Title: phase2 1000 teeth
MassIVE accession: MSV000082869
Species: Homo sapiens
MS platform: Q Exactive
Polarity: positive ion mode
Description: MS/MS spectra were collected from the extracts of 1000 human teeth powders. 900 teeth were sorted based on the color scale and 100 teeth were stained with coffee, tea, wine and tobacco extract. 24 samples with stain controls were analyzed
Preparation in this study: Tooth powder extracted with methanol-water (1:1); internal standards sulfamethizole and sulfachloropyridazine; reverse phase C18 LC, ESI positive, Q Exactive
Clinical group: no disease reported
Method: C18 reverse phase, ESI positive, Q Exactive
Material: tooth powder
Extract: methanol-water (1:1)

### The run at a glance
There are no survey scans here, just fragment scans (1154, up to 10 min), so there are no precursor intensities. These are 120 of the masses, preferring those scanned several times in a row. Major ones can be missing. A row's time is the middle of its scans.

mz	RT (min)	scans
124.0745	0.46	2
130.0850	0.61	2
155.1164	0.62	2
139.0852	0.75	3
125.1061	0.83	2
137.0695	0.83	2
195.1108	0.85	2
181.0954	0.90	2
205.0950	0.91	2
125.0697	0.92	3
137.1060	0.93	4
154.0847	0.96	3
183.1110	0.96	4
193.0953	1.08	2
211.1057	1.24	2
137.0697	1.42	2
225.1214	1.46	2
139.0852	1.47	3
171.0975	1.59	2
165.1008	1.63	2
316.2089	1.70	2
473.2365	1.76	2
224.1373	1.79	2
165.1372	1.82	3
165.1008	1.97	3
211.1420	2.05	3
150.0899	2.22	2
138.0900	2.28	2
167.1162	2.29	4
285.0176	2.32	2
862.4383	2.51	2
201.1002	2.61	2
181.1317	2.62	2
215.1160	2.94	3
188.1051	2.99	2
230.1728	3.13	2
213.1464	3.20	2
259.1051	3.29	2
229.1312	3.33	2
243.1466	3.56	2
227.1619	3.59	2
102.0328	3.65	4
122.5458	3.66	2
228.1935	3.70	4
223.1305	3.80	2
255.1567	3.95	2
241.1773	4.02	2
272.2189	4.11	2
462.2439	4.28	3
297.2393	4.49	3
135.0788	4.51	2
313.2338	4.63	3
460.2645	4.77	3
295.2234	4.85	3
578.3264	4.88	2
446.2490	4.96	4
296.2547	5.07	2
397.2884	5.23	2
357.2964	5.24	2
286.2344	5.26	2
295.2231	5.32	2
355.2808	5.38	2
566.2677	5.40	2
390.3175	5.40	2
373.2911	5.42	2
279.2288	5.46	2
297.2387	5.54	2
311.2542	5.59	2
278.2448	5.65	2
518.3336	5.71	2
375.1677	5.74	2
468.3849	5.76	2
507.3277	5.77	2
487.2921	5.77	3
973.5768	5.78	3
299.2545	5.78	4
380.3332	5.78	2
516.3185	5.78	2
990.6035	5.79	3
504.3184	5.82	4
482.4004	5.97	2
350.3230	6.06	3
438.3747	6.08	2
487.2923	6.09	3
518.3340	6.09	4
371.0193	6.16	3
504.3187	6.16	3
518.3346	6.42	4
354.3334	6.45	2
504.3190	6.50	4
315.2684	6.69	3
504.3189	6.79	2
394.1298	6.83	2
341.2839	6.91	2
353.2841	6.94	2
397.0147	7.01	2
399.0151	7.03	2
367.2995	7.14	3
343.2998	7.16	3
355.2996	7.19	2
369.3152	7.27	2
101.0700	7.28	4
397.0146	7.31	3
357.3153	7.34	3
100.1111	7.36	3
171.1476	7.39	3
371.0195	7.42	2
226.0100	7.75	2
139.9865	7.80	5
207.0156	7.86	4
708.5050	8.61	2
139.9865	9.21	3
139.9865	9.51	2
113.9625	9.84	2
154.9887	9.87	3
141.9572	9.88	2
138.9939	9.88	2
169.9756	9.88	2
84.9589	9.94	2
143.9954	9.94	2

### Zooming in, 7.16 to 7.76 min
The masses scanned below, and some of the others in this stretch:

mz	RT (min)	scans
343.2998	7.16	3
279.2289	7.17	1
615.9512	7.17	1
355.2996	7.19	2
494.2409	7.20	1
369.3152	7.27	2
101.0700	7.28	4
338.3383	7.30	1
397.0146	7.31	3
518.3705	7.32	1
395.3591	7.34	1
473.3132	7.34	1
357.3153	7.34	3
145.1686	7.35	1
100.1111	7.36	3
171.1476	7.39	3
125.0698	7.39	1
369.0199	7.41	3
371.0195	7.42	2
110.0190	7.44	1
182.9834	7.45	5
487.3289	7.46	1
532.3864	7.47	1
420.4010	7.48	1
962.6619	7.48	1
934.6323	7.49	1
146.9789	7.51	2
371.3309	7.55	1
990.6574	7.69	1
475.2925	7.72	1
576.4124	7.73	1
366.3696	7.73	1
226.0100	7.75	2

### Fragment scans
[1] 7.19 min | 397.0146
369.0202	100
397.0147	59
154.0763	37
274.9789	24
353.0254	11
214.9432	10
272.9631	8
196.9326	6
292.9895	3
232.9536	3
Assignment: Neutral losses: CO to 369.0202, CO2 to 353.0254. Formula candidates: C19H14BrN2O3+ 0.51. If right, neutral C19H13BrN2O3, [M+H]+. Assuming C19H14BrN2O3+: assigned ions: 369.0202 C18H14BrN2O2+, 353.0254 C18H14BrN2O+, 274.9789 C12H8BrN2O+, 272.9631 C12H6BrN2O+, 214.9432 C6H4BrN2O2+. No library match.

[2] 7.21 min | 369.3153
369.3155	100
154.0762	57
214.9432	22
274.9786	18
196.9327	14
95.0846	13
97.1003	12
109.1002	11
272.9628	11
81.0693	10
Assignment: Fragments with one fitting formula: 109.1002 C8H13+, 97.1003 C7H13+, 95.0846 C7H11+, 81.0693 C6H9+. Formula: undetermined. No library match.

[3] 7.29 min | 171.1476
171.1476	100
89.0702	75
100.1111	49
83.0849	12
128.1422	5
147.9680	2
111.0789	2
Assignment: C9H19N2O+; most likely C9H18N2O as [M+H]+. No structure assigned. Confidence 0.98.
Candidates for C9H18N2O [M+H]+, with the chance of each: 1-Cyclohexyl-3-ethylurea, CCNC(=O)NC1CCCCC1, p=24%; 2-amino-N-cyclohexylpropanamide, CC(N)C(=O)NC1CCCCC1, p=7%; none of these, p=69%
Peaks: 83.0849 = C6H11+ (loss of C3H8N2O); 89.0702 = C3H9N2O+ (loss of C6H10); 100.1111 = C6H14N+ (loss of C3H5NO); 128.1422 = C8H18N+ (loss of HNCO); 171.1476 = C9H19N2O+ (precursor)

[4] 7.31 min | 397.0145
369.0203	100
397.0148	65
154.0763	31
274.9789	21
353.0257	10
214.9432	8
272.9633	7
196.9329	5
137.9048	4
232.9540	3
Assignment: Neutral losses: CO to 369.0203, CO2 to 353.0257. Formula candidates: C19H14BrN2O3+ 0.43. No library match.

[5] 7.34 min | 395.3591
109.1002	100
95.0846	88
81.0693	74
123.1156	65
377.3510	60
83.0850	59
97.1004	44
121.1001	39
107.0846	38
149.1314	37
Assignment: Best ion formula, uncertain: C24H47N2O2+. Confidence 0.82.
Peaks: 81.0693 = C6H9+; 83.0850 = C6H11+; 95.0846 = C7H11+; 97.1004 = C7H13+; 107.0846 = C8H11+; 109.1002 = C8H13+; 121.1001 = C9H13+; 123.1156 = C9H15+; 149.1314 = C11H17+

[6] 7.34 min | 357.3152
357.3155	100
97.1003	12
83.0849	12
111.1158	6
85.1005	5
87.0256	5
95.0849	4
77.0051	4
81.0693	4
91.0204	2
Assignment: Best ion formula, uncertain: C22H45OS+. Confidence 0.59.
Peaks: 77.0051 = C2H5OS+; 81.0693 = C6H9+; 83.0849 = C6H11+; 85.1005 = C6H13+; 87.0256 = C4H7S+; 91.0204 = C3H7OS+; 95.0849 = C7H11+; 97.1003 = C7H13+; 111.1158 = C8H15+; 357.3155 = C22H45OS+ (precursor)

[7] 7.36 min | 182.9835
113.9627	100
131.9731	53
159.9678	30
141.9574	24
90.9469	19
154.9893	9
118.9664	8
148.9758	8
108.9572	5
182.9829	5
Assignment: Likely inorganic or metal-containing ion. Confidence 0.80.

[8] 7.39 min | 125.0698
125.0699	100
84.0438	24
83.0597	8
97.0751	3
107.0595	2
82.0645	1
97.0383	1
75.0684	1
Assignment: Composition C6H9N2O+; not identified further. Confidence 1.00.
Peaks: 82.0645 = C5H8N+ (loss of HNCO); 83.0597 = C4H7N2+ (loss of C2H2O); 84.0438 = C4H6NO+ (loss of C2H3N); 97.0751 = C5H9N2+ (loss of CO); 107.0595 = C6H7N2+ (loss of H2O); 125.0699 = C6H9N2O+ (precursor)

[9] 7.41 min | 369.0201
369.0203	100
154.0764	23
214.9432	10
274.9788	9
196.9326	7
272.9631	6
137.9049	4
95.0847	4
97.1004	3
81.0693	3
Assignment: Likely inorganic or metal-containing ion. Confidence 0.80.

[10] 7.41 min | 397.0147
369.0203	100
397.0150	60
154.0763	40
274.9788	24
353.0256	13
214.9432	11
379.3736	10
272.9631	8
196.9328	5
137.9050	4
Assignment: Neutral losses: CO to 369.0203, CO2 to 353.0256. Formula candidates: C19H14BrN2O3+ 0.24. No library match.

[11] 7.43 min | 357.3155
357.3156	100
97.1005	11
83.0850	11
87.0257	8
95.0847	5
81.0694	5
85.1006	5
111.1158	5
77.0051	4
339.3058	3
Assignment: Best ion formula, uncertain: C22H45OS+. Confidence 0.59.
Peaks: 77.0051 = C2H5OS+; 81.0694 = C6H9+; 83.0850 = C6H11+; 85.1006 = C6H13+; 87.0257 = C4H7S+; 95.0847 = C7H11+; 97.1005 = C7H13+; 111.1158 = C8H15+; 339.3058 = C22H43S+ (loss of H2O); 357.3156 = C22H45OS+ (precursor)

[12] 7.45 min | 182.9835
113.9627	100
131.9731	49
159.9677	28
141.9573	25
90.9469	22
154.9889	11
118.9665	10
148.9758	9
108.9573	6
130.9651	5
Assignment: Likely inorganic or metal-containing ion. Confidence 0.80.

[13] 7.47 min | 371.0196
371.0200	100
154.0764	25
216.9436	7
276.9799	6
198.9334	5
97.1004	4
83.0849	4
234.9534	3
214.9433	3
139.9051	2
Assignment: Likely inorganic or metal-containing ion. Confidence 0.80.

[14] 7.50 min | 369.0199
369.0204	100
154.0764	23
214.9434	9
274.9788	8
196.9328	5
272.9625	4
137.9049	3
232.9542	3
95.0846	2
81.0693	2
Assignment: Likely inorganic or metal-containing ion. Confidence 0.80.

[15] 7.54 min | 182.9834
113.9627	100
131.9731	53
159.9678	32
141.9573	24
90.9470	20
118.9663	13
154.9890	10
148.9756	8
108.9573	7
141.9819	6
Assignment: Likely inorganic or metal-containing ion. Confidence 0.80.

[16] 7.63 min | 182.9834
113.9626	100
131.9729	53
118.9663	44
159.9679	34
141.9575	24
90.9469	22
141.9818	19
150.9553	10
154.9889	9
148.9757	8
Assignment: Probably not a sample metabolite as such: iron adduct ion, FeC5H7N2O2+. This scan alone may not settle the call. Confidence 0.91.

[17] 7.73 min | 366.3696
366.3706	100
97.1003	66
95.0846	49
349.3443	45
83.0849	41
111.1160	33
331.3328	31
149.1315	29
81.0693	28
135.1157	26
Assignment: C24H48NO+; most likely C24H47NO as [M+H]+. No structure assigned. Confidence 0.92.
Peaks: 81.0693 = C6H9+; 83.0849 = C6H11+; 95.0846 = C7H11+; 97.1003 = C7H13+; 111.1160 = C8H15+; 135.1157 = C10H15+; 149.1315 = C11H17+; 331.3328 = C24H43+ (loss of H2O + NH3); 349.3443 = C24H45O+ (loss of NH3); 366.3706 = C24H48NO+ (precursor)

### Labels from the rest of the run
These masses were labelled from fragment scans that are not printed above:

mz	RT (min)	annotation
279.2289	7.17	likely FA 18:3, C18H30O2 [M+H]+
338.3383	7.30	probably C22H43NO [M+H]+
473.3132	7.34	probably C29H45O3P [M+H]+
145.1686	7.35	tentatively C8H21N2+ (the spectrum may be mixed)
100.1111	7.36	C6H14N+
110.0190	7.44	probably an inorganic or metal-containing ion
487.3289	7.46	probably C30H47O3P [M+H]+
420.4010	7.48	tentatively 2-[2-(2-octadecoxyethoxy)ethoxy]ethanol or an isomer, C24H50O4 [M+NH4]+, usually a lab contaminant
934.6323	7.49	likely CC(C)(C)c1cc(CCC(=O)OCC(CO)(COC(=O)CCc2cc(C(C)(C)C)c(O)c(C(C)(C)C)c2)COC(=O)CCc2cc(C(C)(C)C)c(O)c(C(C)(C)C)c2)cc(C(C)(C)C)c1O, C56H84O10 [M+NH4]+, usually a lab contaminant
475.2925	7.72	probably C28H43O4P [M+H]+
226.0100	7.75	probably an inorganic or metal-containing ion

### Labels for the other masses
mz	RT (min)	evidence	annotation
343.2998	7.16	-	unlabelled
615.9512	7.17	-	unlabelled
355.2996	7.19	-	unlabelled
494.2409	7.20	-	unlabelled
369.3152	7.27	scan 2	unlabelled
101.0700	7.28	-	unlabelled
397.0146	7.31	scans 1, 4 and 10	unlabelled
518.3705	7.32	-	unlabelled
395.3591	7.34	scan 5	tentatively C24H47N2O2+
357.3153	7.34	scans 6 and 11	tentatively C22H45OS+
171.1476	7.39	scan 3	probably C9H18N2O [M+H]+
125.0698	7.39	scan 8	C6H9N2O+
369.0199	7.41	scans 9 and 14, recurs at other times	probably an inorganic or metal-containing ion (perhaps background, or a peak's tail)
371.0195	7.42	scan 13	probably an inorganic or metal-containing ion
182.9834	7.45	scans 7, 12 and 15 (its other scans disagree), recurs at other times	probably an inorganic or metal-containing ion (perhaps background, or a peak's tail)
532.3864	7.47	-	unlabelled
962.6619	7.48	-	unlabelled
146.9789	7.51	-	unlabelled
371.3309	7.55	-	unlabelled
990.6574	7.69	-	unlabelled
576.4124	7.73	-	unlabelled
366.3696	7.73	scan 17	probably C24H47NO [M+H]+